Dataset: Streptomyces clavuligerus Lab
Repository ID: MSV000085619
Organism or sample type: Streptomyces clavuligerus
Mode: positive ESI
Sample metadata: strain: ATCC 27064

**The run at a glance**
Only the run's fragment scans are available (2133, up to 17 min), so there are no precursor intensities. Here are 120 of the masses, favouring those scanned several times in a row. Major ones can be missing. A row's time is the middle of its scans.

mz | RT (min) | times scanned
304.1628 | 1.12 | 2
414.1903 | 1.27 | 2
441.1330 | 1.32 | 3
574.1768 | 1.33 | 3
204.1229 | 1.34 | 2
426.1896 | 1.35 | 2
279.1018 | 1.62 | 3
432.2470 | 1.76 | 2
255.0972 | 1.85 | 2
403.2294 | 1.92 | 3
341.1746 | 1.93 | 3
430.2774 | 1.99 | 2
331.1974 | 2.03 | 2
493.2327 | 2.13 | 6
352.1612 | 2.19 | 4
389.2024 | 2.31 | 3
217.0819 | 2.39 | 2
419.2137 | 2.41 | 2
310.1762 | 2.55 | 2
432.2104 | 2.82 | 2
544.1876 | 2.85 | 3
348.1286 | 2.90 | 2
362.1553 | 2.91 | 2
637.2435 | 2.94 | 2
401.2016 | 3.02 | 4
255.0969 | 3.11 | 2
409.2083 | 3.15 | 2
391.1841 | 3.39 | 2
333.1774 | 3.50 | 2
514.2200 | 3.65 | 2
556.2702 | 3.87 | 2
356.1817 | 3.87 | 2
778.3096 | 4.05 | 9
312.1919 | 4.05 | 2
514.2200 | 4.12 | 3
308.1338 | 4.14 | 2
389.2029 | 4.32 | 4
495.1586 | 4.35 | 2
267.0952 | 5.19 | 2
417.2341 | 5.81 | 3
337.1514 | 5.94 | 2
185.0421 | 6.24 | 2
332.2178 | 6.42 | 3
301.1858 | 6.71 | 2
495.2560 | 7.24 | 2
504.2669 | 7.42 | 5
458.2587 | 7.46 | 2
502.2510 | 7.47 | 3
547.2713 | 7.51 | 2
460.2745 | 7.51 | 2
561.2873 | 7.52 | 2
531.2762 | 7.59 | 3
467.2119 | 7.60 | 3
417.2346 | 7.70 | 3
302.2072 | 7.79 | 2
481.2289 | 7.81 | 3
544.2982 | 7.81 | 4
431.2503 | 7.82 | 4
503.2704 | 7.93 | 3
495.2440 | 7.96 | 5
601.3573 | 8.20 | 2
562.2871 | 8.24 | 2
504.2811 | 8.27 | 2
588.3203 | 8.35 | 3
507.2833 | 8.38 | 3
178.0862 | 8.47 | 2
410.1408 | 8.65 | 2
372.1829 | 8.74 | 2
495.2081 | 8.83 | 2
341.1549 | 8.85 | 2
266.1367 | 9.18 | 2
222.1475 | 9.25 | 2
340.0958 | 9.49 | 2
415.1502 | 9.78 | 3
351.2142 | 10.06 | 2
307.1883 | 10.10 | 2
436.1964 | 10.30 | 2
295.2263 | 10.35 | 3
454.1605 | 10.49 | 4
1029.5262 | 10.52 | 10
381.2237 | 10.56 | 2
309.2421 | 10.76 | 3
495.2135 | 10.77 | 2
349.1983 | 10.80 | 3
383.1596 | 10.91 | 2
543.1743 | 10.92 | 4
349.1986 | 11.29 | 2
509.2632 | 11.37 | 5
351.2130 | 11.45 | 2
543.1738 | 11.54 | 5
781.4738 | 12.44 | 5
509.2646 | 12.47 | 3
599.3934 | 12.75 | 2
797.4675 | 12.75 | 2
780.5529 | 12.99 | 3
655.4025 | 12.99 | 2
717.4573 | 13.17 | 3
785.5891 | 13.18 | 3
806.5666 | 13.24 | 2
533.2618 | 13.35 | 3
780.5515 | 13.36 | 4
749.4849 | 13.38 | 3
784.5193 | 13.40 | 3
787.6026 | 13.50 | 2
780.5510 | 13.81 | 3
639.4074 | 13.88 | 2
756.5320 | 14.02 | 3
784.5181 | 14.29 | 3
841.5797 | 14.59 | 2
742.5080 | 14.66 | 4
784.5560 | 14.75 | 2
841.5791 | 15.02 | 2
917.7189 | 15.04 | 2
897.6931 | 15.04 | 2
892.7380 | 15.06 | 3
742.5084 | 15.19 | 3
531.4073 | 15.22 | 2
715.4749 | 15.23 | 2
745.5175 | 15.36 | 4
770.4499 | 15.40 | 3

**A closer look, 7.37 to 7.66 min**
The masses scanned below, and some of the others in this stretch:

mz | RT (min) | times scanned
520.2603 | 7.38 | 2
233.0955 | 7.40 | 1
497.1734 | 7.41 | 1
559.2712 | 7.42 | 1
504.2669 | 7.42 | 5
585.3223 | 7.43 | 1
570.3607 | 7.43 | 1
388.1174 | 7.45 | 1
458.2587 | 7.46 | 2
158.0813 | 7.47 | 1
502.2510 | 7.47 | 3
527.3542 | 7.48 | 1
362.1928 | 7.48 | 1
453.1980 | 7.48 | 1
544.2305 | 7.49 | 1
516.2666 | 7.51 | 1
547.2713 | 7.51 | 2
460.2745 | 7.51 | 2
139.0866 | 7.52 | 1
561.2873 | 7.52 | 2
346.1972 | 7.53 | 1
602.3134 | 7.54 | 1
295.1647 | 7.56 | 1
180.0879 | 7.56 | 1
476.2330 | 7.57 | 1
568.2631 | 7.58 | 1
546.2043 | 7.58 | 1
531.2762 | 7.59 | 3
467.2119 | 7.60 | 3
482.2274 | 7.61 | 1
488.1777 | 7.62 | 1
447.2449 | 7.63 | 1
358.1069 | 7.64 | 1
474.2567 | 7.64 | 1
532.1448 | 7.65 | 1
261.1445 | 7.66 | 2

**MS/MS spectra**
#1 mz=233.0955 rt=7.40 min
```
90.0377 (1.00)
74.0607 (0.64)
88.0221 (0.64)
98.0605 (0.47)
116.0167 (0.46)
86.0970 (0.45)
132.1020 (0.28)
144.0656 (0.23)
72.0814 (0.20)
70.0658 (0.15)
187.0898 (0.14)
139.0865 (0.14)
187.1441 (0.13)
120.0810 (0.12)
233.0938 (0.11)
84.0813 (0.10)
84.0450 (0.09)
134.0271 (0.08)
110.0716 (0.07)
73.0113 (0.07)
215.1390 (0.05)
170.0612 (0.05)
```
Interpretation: Ion C9H17N2O3S+, likely [M+H]+ of C9H16N2O3S; structure open. Confidence 0.82. Likely class: Carboxylic acids and derivatives.
Annotated peaks:
- 233.0938 = C9H17N2O3S+ precursor
- 187.0898 = C8H15N2OS+ loss of CH2O2
- 144.0656 = C6H10NO3+ loss of C3H7NS
- 139.0865 = C7H11N2O+ loss of C2H6O2S
- 134.0271 = C4H8NO2S+ loss of C5H9NO
- 132.1020 = C6H14NO2+ loss of C3H3NOS
- 120.0810 = C8H10N+
- 116.0167 = C4H6NOS+ loss of C5H11NO2
- 98.0605 = C5H8NO+ loss of C4H9NO2S
- 90.0377 = C3H8NS+ loss of C6H9NO3
- 88.0221 = C3H6NS+ loss of C6H11NO3
- 86.0970 = C5H12N+ loss of C4H5NO3S
- 84.0813 = C5H10N+ loss of C4H7NO3S
- 84.0450 = C4H6NO+ loss of C5H11NO2S
- 74.0607 = C3H8NO+ loss of C6H9NO2S
- 73.0113 = C3H5S+ loss of C6H12N2O3
- 72.0814 = C4H10N+ loss of C5H7NO3S
- 70.0658 = C4H8N+ loss of C5H9NO3S

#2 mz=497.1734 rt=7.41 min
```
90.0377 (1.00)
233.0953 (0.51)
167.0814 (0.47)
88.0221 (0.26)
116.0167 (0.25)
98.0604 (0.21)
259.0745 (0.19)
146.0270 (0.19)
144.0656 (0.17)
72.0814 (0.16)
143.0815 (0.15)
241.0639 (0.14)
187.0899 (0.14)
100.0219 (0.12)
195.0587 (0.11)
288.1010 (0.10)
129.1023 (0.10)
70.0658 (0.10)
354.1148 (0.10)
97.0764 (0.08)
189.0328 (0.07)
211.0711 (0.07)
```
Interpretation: Small ions: 167.0814 C8H11N2O2+, 144.0656 C6H10NO3+, 143.0815 C6H11N2O2+, 129.1023 C6H13N2O+, 98.0604 C5H8NO+, 97.0764 C5H9N2+. Candidate ion formulas, none certain: C26H29N2O6S+, score 0.34.

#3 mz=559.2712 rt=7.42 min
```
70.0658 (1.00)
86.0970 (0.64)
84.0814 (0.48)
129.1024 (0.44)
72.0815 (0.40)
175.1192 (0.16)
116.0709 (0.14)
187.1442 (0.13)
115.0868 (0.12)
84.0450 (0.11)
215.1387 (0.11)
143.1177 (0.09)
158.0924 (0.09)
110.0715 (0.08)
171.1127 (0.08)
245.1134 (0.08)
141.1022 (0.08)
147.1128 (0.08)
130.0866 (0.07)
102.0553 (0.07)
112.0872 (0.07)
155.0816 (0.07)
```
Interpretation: Ion formula probably C23H39N6O10+. Confidence 0.68.
Annotated peaks:
- 245.1134 = C10H17N2O5+
- 215.1387 = C10H19N2O3+
- 187.1442 = C9H19N2O2+
- 175.1192 = C6H15N4O2+
- 171.1127 = C8H15N2O2+
- 158.0924 = C6H12N3O2+
- 155.0816 = C7H11N2O2+
- 147.1128 = C6H15N2O2+
- 143.1177 = C7H15N2O+
- 141.1022 = C7H13N2O+
- 130.0866 = C6H12NO2+
- 129.1024 = C6H13N2O+
- 116.0709 = C5H10NO2+
- 115.0868 = C5H11N2O+
- 112.0872 = C5H10N3+
- 110.0715 = C5H8N3+
- 102.0553 = C4H8NO2+
- 86.0970 = C5H12N+
- 84.0814 = C5H10N+
- 84.0450 = C4H6NO+
- 72.0815 = C4H10N+
- 70.0658 = C4H8N+

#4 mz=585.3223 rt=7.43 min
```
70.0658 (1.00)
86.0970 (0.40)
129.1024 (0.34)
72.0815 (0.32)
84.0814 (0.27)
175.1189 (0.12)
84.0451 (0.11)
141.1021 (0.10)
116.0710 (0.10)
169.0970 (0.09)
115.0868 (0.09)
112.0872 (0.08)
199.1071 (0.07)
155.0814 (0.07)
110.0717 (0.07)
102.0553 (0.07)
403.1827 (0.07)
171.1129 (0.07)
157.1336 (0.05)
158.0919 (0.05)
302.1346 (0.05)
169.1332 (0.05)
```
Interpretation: Ion formula probably C26H45N6O9+. This spectrum alone may not be enough to confirm it. Confidence 0.65.
Annotated peaks:
- 403.1827 = C16H27N4O8+ loss of C10H18N2O
- 302.1346 = C12H20N3O6+
- 175.1189 = C6H15N4O2+
- 171.1129 = C8H15N2O2+
- 169.1332 = C9H17N2O+
- 169.0970 = C8H13N2O2+
- 158.0919 = C6H12N3O2+
- 157.1336 = C8H17N2O+
- 155.0814 = C7H11N2O2+
- 141.1021 = C7H13N2O+
- 129.1024 = C6H13N2O+
- 116.0710 = C5H10NO2+
- 115.0868 = C5H11N2O+
- 112.0872 = C5H10N3+
- 110.0717 = C5H8N3+
- 102.0553 = C4H8NO2+
- 86.0970 = C5H12N+
- 84.0814 = C5H10N+
- 84.0451 = C4H6NO+
- 72.0815 = C4H10N+
- 70.0658 = C4H8N+

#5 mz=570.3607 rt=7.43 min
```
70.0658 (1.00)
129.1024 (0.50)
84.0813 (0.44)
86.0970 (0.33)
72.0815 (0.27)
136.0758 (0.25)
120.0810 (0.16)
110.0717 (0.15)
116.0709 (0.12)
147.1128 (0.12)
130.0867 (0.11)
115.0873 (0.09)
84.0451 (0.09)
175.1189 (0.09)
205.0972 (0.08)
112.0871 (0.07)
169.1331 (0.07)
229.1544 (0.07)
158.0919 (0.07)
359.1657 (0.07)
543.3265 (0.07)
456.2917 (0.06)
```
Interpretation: Small ions: 147.1128 C6H15N2O2+, 136.0758 C8H10NO+, 130.0867 C6H12NO2+, 129.1024 C6H13N2O+, 120.0810 C8H10N+, 116.0709 C5H10NO2+, 115.0873 C5H11N2O+, 112.0871 C5H10N3+, 110.0717 C5H8N3+, 86.0970 C5H12N+, 84.0813 C5H10N+.

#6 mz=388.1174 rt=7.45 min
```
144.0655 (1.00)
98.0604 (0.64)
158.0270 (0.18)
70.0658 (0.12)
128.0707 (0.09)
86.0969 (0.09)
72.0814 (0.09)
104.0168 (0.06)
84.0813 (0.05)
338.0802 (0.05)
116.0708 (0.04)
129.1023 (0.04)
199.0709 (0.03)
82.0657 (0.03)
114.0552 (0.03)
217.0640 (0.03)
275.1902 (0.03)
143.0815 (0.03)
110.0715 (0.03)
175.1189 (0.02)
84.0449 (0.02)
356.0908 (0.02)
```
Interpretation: Ion C15H22N3O7S+, likely [M+H]+ of C15H21N3O7S; structure open. Confidence 0.99.
Annotated peaks:
- 338.0802 = C14H16N3O5S+
- 158.0270 = C6H8NO2S+
- 144.0655 = C6H10NO3+
- 129.1023 = C6H13N2O+
- 128.0707 = C6H10NO2+
- 116.0708 = C5H10NO2+
- 104.0168 = C3H6NOS+
- 98.0604 = C5H8NO+
- 86.0969 = C5H12N+
- 84.0813 = C5H10N+
- 72.0814 = C4H10N+
- 70.0658 = C4H8N+

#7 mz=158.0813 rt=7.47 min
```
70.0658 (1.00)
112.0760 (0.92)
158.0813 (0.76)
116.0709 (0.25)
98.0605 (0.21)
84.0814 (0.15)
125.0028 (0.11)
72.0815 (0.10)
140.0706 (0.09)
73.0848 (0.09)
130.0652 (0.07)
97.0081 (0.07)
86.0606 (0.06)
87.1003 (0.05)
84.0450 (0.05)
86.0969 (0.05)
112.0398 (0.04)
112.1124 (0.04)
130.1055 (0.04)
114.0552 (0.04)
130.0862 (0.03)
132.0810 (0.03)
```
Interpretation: Likely N-acetylproline, CC(=O)N1CCCC1C(=O)O (C7H11NO3, [M+H]+). Confidence 0.79. Likely class: Carboxylic acids and derivatives.
Annotated peaks:
- 158.0813 = C7H12NO3+ precursor
- 140.0706 = C7H10NO2+ loss of H2O
- 116.0709 = C5H10NO2+ loss of C2H2O
- 112.0760 = C6H10NO+ loss of CH2O2
- 112.0398 = C5H6NO2+ loss of C2H6O
- 98.0605 = C5H8NO+ loss of C2H4O2
- 86.0969 = C5H12N+ loss of C2O3
- 86.0606 = C4H8NO+ loss of C3H4O2
- 84.0814 = C5H10N+ loss of C2H2O3
- 84.0450 = C4H6NO+ loss of C3H6O2
- 72.0815 = C4H10N+ loss of C3H2O3
- 70.0658 = C4H8N+ pyrrolinium (proline/pyrrolidine immonium)
Structure candidates for C7H11NO3 [M+H]+, most likely first:
- N-acetylproline, CC(=O)N1CCCC1C(=O)O (0.79)
- not listed (0.21)

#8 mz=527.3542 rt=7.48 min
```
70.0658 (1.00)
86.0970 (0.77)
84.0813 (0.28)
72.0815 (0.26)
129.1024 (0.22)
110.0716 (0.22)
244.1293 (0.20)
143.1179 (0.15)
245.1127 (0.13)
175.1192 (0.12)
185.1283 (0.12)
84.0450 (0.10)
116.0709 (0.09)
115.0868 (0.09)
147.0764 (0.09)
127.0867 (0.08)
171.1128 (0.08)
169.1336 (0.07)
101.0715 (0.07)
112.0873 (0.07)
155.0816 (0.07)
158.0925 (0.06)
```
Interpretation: Small ions: 171.1128 C8H15N2O2+, 169.1336 C9H17N2O+, 158.0925 C6H12N3O2+, 155.0816 C7H11N2O2+, 147.0764 C5H11N2O3+, 143.1179 C7H15N2O+, 129.1024 C6H13N2O+, 127.0867 C6H11N2O+, 116.0709 C5H10NO2+, 115.0868 C5H11N2O+, 112.0873 C5H10N3+, 110.0716 C5H8N3+, 101.0715 C4H9N2O+, 86.0970 C5H12N+, 84.0813 C5H10N+, 84.0450 C4H6NO+.

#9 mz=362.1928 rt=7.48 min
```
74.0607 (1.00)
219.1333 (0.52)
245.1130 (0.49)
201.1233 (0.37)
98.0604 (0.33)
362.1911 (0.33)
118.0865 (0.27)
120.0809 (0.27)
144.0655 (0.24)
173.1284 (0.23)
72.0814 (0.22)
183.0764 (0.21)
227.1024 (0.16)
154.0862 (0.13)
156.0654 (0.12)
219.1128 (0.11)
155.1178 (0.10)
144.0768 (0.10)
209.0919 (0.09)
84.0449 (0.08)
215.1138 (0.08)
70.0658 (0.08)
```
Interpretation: Small ions: 173.1284 C8H17N2O2+, 156.0654 C7H10NO3+, 155.1178 C8H15N2O+, 154.0862 C8H12NO2+, 144.0768 C5H10N3O2+, 144.0655 C6H10NO3+, 120.0809 C8H10N+, 118.0865 C5H12NO2+, 98.0604 C5H8NO+, 84.0449 C4H6NO+, 74.0607 C3H8NO+.

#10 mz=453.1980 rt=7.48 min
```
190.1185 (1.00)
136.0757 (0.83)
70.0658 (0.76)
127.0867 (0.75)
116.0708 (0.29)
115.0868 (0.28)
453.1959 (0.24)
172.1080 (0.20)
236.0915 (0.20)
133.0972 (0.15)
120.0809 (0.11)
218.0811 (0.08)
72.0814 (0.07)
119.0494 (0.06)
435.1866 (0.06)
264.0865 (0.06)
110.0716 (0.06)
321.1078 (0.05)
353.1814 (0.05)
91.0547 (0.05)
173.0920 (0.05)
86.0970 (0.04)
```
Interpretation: Ion C20H29N4O8+, likely [M+H]+ of C20H28N4O8; structure open. Confidence 0.76. Likely class: Polypeptides.
Annotated peaks:
- 453.1959 = C20H29N4O8+ precursor
- 321.1078 = C15H17N2O6+ loss of C5H12N2O2
- 264.0865 = C13H14NO5+ loss of C7H15N3O3
- 236.0915 = C12H14NO4+
- 218.0811 = C12H12NO3+
- 190.1185 = C7H16N3O3+
- 173.0920 = C7H13N2O3+
- 172.1080 = C7H14N3O2+
- 136.0757 = C8H10NO+
- 133.0972 = C5H13N2O2+
- 127.0867 = C6H11N2O+
- 120.0809 = C8H10N+
- 119.0494 = C8H7O+
- 116.0708 = C5H10NO2+
- 115.0868 = C5H11N2O+
- 110.0716 = C5H8N3+
- 91.0547 = C7H7+
- 86.0970 = C5H12N+
- 72.0814 = C4H10N+
- 70.0658 = C4H8N+

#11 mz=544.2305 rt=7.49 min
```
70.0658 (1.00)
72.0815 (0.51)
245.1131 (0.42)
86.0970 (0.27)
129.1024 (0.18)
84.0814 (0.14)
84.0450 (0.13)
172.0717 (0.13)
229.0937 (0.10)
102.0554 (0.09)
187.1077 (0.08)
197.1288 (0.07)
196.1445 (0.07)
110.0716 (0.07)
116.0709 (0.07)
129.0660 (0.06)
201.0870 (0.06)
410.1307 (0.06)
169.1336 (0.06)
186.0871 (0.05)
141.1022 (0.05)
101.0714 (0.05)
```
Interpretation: Small ions: 172.0717 C6H10N3O3+, 169.1336 C9H17N2O+, 141.1022 C7H13N2O+, 129.1024 C6H13N2O+, 129.0660 C5H9N2O2+, 116.0709 C5H10NO2+, 110.0716 C5H8N3+, 102.0554 C4H8NO2+, 101.0714 C4H9N2O+, 86.0970 C5H12N+, 84.0814 C5H10N+, 84.0450 C4H6NO+.

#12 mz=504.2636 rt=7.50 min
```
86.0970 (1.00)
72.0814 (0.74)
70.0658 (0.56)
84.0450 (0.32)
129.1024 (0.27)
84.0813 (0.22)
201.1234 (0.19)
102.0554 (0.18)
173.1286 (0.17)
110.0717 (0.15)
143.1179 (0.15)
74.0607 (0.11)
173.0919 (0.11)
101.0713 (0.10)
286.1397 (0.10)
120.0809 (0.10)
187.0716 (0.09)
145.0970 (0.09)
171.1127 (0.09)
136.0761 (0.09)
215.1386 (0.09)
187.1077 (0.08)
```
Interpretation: Small ions: 173.1286 C8H17N2O2+, 173.0919 C7H13N2O3+, 171.1127 C8H15N2O2+, 145.0970 C6H13N2O2+, 143.1179 C7H15N2O+, 136.0761 C8H10NO+, 129.1024 C6H13N2O+, 120.0809 C8H10N+, 110.0717 C5H8N3+, 102.0554 C4H8NO2+, 101.0713 C4H9N2O+, 86.0970 C5H12N+, 84.0813 C5H10N+, 84.0450 C4H6NO+, 74.0607 C3H8NO+.

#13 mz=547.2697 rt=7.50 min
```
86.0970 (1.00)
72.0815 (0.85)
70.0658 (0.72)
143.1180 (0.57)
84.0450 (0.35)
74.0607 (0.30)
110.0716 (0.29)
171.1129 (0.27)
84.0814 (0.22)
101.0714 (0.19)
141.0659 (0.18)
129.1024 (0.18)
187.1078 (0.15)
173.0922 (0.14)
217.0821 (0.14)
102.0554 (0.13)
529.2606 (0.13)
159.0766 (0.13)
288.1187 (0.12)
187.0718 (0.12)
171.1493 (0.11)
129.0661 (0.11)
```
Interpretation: Ion formula probably C22H39N6O10+. Confidence 0.55.
Annotated peaks:
- 288.1187 = C11H18N3O6+
- 217.0821 = C8H13N2O5+
- 187.1078 = C8H15N2O3+
- 187.0718 = C7H11N2O4+
- 173.0922 = C7H13N2O3+
- 171.1493 = C9H19N2O+
- 171.1129 = C8H15N2O2+
- 159.0766 = C6H11N2O3+
- 143.1180 = C7H15N2O+
- 141.0659 = C6H9N2O2+
- 129.1024 = C6H13N2O+
- 129.0661 = C5H9N2O2+
- 110.0716 = C5H8N3+
- 102.0554 = C4H8NO2+
- 101.0714 = C4H9N2O+
- 86.0970 = C5H12N+
- 84.0814 = C5H10N+
- 84.0450 = C4H6NO+
- 74.0607 = C3H8NO+
- 72.0815 = C4H10N+
- 70.0658 = C4H8N+

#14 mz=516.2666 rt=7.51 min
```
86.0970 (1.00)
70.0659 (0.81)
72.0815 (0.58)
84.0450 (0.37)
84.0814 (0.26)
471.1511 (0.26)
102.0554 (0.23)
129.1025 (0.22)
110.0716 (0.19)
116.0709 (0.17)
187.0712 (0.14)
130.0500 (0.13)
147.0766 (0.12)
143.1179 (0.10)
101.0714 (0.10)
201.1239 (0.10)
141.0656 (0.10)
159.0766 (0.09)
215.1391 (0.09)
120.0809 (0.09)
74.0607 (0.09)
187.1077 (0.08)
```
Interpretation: Small ions: 159.0766 C6H11N2O3+, 147.0766 C5H11N2O3+, 143.1179 C7H15N2O+, 130.0500 C5H8NO3+, 129.1025 C6H13N2O+, 120.0809 C8H10N+, 116.0709 C5H10NO2+, 110.0716 C5H8N3+, 102.0554 C4H8NO2+, 101.0714 C4H9N2O+, 86.0970 C5H12N+, 84.0814 C5H10N+, 84.0450 C4H6NO+.

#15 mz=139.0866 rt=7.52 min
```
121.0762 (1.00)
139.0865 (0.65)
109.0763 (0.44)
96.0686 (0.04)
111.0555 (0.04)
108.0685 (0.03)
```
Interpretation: Ion C7H11N2O+, likely [M+H]+ of C7H10N2O; structure open. Confidence 0.93.
Annotated peaks:
- 139.0865 = C7H11N2O+ precursor
- 121.0762 = C7H9N2+ loss of H2O
- 109.0763 = C6H9N2+ loss of CH2O
Structure candidates for C7H10N2O [M+H]+, most likely first:
- 2-(3-methylpyrazin-2-yl)ethanol, Cc1nccnc1CCO (0.30)
- 2-(6-methylpyrazin-2-yl)ethanol, Cc1cncc(CCO)n1 (0.21)
- 2-(5-methylpyrazin-2-yl)ethanol, Cc1cnc(CCO)cn1 (0.05)
- 3-(2-methyl-1H-imidazol-5-yl)prop-2-en-1-ol, Cc1ncc(C=CCO)[nH]1 (0.03)
- not listed (0.41)

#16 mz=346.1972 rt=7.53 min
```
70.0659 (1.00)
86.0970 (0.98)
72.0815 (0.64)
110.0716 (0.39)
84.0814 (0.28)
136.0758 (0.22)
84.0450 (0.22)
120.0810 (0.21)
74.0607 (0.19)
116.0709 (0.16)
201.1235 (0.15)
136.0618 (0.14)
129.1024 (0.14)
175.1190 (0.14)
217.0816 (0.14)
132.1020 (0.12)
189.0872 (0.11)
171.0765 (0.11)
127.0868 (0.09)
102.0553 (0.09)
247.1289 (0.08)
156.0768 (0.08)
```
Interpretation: Ion formula probably C15H28N3O6+. Confidence 0.69.
Annotated peaks:
- 247.1289 = C10H19N2O5+ loss of C5H9NO
- 217.0816 = C8H13N2O5+ loss of C7H15NO
- 201.1235 = C9H17N2O3+ loss of C6H11NO3
- 189.0872 = C7H13N2O4+ loss of C8H15NO2
- 171.0765 = C7H11N2O3+ loss of C8H17NO3
- 156.0768 = C6H10N3O2+ loss of C9H18O4
- 136.0758 = C8H10NO+
- 132.1020 = C6H14NO2+
- 129.1024 = C6H13N2O+
- 127.0868 = C6H11N2O+
- 120.0810 = C8H10N+
- 116.0709 = C5H10NO2+
- 110.0716 = C5H8N3+
- 102.0553 = C4H8NO2+
- 86.0970 = C5H12N+
- 84.0814 = C5H10N+
- 84.0450 = C4H6NO+
- 74.0607 = C3H8NO+
- 72.0815 = C4H10N+
- 70.0659 = C4H8N+

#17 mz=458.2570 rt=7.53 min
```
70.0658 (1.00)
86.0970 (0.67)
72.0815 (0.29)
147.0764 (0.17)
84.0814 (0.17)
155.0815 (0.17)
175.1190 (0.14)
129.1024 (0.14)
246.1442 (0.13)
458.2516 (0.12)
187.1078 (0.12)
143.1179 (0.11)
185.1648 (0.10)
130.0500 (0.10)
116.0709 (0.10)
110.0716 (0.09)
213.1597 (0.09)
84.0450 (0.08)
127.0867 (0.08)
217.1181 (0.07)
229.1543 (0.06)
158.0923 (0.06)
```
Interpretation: Small ions: 158.0923 C6H12N3O2+, 155.0815 C7H11N2O2+, 147.0764 C5H11N2O3+, 143.1179 C7H15N2O+, 130.0500 C5H8NO3+, 129.1024 C6H13N2O+, 127.0867 C6H11N2O+, 116.0709 C5H10NO2+, 110.0716 C5H8N3+, 86.0970 C5H12N+, 84.0814 C5H10N+, 84.0450 C4H6NO+.

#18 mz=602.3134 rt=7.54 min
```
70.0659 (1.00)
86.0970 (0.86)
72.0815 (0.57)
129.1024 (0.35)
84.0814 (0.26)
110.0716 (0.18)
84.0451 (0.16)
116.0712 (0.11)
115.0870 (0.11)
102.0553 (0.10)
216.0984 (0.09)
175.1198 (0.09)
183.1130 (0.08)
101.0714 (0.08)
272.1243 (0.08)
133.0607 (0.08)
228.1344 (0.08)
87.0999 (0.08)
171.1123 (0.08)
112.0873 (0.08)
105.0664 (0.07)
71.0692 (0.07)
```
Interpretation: Small ions: 129.1024 C6H13N2O+, 116.0712 C5H10NO2+, 115.0870 C5H11N2O+, 112.0873 C5H10N3+, 110.0716 C5H8N3+, 105.0664 C3H9N2O2+, 102.0553 C4H8NO2+, 101.0714 C4H9N2O+, 86.0970 C5H12N+, 84.0814 C5H10N+, 84.0451 C4H6NO+.

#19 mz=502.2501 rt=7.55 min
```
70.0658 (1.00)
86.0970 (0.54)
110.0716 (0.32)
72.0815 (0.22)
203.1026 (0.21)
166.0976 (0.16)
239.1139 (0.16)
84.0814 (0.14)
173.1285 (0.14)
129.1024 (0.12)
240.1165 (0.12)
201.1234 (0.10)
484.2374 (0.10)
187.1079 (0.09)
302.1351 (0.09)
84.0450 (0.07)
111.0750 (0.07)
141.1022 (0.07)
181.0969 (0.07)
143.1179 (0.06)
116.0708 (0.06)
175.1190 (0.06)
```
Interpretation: Ion formula probably C21H36N5O9+. Confidence 0.77.
Annotated peaks:
- 302.1351 = C12H20N3O6+
- 203.1026 = C8H15N2O4+
- 201.1234 = C9H17N2O3+
- 187.1079 = C8H15N2O3+
- 181.0969 = C9H13N2O2+
- 175.1190 = C6H15N4O2+
- 173.1285 = C8H17N2O2+
- 166.0976 = C8H12N3O+
- 143.1179 = C7H15N2O+
- 141.1022 = C7H13N2O+
- 129.1024 = C6H13N2O+
- 116.0708 = C5H10NO2+
- 110.0716 = C5H8N3+
- 86.0970 = C5H12N+
- 84.0814 = C5H10N+
- 84.0450 = C4H6NO+
- 72.0815 = C4H10N+
- 70.0658 = C4H8N+

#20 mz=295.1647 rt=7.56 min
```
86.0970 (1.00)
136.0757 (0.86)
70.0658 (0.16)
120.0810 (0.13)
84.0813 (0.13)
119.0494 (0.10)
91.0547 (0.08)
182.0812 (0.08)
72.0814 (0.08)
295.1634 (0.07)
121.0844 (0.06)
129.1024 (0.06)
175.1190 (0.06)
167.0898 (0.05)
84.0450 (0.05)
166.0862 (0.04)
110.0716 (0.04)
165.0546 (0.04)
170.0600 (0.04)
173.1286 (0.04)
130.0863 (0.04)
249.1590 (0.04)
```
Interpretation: [M+H]+ of C15H22N2O4; probably H-Tyr-Leu-OH, CC(C)CC(NC(=O)C(N)Cc1ccc(O)cc1)C(=O)O or a near isomer. Confidence 0.74. Likely class: Carboxylic acids and derivatives.
Annotated peaks:
- 295.1634 = C15H23N2O4+ precursor
- 182.0812 = C9H12NO3+ loss of C6H11NO
- 166.0862 = C9H12NO2+ loss of C6H11NO2
- 165.0546 = C9H9O3+ loss of C6H14N2O
- 136.0757 = C8H10NO+ loss of C7H13NO3
- 129.1024 = C6H13N2O+ loss of C9H10O3
- 120.0810 = C8H10N+ loss of C7H13NO4
- 119.0494 = C8H7O+ loss of C7H16N2O3
- 91.0547 = C7H7+
- 86.0970 = C5H12N+
- 84.0813 = C5H10N+
- 84.0450 = C4H6NO+
- 72.0814 = C4H10N+
- 70.0658 = C4H8N+

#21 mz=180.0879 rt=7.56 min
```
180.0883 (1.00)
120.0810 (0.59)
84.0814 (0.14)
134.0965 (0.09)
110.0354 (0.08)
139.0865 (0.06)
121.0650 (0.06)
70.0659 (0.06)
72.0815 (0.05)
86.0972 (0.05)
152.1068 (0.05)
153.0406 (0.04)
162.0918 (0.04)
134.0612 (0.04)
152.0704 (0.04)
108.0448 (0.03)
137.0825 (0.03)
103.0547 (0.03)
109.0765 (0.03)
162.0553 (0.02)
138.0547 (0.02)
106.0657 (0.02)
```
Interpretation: Ion formula probably C7H10N5O+.

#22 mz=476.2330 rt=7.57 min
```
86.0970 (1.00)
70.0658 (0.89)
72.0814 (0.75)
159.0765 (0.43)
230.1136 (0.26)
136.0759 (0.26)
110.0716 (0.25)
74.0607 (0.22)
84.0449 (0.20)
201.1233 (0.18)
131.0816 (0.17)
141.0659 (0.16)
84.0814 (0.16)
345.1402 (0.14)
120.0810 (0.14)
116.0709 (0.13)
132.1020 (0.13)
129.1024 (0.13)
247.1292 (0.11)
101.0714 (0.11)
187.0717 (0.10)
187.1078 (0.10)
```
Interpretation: Small ions: 159.0765 C6H11N2O3+, 141.0659 C6H9N2O2+, 136.0759 C8H10NO+, 132.1020 C6H14NO2+, 131.0816 C5H11N2O2+, 129.1024 C6H13N2O+, 120.0810 C8H10N+, 116.0709 C5H10NO2+, 110.0716 C5H8N3+, 101.0714 C4H9N2O+, 86.0970 C5H12N+, 84.0814 C5H10N+, 84.0449 C4H6NO+, 74.0607 C3H8NO+.

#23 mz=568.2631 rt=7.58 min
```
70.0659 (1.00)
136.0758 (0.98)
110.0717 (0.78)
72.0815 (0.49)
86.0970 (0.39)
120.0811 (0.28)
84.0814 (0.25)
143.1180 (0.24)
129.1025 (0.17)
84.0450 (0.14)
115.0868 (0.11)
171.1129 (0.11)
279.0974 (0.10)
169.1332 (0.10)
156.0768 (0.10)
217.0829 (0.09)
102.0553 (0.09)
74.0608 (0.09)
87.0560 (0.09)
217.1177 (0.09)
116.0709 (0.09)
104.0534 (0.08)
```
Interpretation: Small ions: 171.1129 C8H15N2O2+, 156.0768 C6H10N3O2+, 143.1180 C7H15N2O+, 136.0758 C8H10NO+, 129.1025 C6H13N2O+, 120.0811 C8H10N+, 116.0709 C5H10NO2+, 115.0868 C5H11N2O+, 110.0717 C5H8N3+, 102.0553 C4H8NO2+, 86.0970 C5H12N+, 84.0814 C5H10N+, 84.0450 C4H6NO+.

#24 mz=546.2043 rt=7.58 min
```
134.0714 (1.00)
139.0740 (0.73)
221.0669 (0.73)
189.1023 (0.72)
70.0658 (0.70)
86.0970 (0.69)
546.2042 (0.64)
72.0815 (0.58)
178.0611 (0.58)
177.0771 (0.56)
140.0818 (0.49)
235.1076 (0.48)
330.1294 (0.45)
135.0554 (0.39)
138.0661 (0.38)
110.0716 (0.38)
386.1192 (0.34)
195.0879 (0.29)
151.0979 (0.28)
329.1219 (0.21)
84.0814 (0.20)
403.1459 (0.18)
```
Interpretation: Small ions: 151.0979 C7H11N4+, 140.0818 C6H10N3O+, 138.0661 C6H8N3O+, 134.0714 C7H8N3+, 110.0716 C5H8N3+, 86.0970 C5H12N+, 84.0814 C5H10N+. Candidate ion formulas, none certain: C21H32N5O12+, score 0.25.

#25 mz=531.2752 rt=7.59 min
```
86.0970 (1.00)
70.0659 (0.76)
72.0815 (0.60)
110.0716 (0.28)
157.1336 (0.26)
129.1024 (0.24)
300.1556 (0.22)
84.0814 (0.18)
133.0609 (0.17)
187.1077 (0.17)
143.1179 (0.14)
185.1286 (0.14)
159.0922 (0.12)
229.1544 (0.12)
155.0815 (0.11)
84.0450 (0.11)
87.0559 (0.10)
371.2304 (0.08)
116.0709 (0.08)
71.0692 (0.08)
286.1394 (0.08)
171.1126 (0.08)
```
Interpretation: Small ions: 159.0922 C10H11N2+, 157.1336 C8H17N2O+, 155.0815 C7H11N2O2+, 143.1179 C7H15N2O+, 129.1024 C6H13N2O+, 116.0709 C5H10NO2+, 110.0716 C5H8N3+, 87.0559 C3H7N2O+, 86.0970 C5H12N+, 84.0814 C5H10N+, 84.0450 C4H6NO+.

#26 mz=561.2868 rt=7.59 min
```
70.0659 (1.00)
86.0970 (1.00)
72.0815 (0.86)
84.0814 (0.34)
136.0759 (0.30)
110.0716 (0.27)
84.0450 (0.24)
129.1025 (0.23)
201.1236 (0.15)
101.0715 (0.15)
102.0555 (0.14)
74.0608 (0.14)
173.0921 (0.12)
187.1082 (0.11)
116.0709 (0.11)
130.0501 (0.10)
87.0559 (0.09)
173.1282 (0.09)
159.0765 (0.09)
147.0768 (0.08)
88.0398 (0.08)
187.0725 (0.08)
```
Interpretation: Ion formula probably C23H41N6O10+. This ion alone may not settle the call. Confidence 0.74.
Annotated peaks:
- 201.1236 = C9H17N2O3+
- 187.1082 = C8H15N2O3+
- 173.1282 = C8H17N2O2+
- 173.0921 = C7H13N2O3+
- 159.0765 = C6H11N2O3+
- 147.0768 = C5H11N2O3+
- 136.0759 = C8H10NO+
- 130.0501 = C5H8NO3+
- 129.1025 = C6H13N2O+
- 116.0709 = C5H10NO2+
- 110.0716 = C5H8N3+
- 102.0555 = C4H8NO2+
- 101.0715 = C4H9N2O+
- 88.0398 = C3H6NO2+
- 87.0559 = C3H7N2O+
- 86.0970 = C5H12N+
- 84.0814 = C5H10N+
- 84.0450 = C4H6NO+
- 74.0608 = C3H8NO+
- 72.0815 = C4H10N+
- 70.0659 = C4H8N+

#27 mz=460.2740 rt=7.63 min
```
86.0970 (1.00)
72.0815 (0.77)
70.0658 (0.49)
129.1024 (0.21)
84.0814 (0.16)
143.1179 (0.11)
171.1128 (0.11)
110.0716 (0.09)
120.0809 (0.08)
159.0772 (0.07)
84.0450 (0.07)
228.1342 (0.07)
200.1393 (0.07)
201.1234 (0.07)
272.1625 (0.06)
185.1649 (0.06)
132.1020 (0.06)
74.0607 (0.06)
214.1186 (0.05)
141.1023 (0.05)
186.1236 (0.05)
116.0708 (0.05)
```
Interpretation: Small ions: 171.1128 C8H15N2O2+, 159.0772 C6H11N2O3+, 143.1179 C7H15N2O+, 141.1023 C7H13N2O+, 132.1020 C6H14NO2+, 129.1024 C6H13N2O+, 120.0809 C8H10N+, 110.0716 C5H8N3+, 86.0970 C5H12N+, 84.0814 C5H10N+, 84.0450 C4H6NO+, 74.0607 C3H8NO+.

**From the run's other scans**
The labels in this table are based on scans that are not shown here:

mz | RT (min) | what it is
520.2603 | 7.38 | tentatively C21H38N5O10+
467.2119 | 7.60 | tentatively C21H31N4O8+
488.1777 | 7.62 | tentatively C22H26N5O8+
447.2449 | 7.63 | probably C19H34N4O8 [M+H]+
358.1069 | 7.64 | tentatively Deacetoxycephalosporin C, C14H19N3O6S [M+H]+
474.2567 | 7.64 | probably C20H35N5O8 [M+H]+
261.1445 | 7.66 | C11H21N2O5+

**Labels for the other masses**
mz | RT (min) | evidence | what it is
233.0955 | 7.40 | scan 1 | probably C9H16N2O3S [M+H]+
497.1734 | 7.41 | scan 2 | unknown
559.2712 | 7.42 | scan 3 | tentatively C23H39N6O10+
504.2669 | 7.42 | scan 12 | unknown
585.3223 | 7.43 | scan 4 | tentatively C26H45N6O9+
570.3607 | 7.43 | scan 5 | unknown
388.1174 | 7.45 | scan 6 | probably C15H21N3O7S [M+H]+
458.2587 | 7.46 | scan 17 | unknown
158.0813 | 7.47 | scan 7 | likely N-acetylproline, C7H11NO3 [M+H]+
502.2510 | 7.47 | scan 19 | tentatively C21H36N5O9+
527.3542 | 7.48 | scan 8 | unknown
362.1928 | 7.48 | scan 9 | unknown
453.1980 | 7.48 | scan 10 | probably C20H28N4O8 [M+H]+
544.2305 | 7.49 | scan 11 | unknown
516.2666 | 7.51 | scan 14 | unknown
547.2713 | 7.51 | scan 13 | tentatively C22H39N6O10+
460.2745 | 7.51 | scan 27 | unknown
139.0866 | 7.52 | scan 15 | probably C7H10N2O [M+H]+
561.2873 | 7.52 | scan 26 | tentatively C23H41N6O10+
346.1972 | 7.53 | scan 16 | tentatively C15H28N3O6+
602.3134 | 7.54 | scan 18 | unknown
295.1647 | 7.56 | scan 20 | likely H-Tyr-Leu-OH or an isomer, C15H22N2O4 [M+H]+
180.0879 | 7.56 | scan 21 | tentatively C7H10N5O+
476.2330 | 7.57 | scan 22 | unknown
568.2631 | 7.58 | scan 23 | unknown
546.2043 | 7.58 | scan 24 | unknown
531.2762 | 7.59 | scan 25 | unknown
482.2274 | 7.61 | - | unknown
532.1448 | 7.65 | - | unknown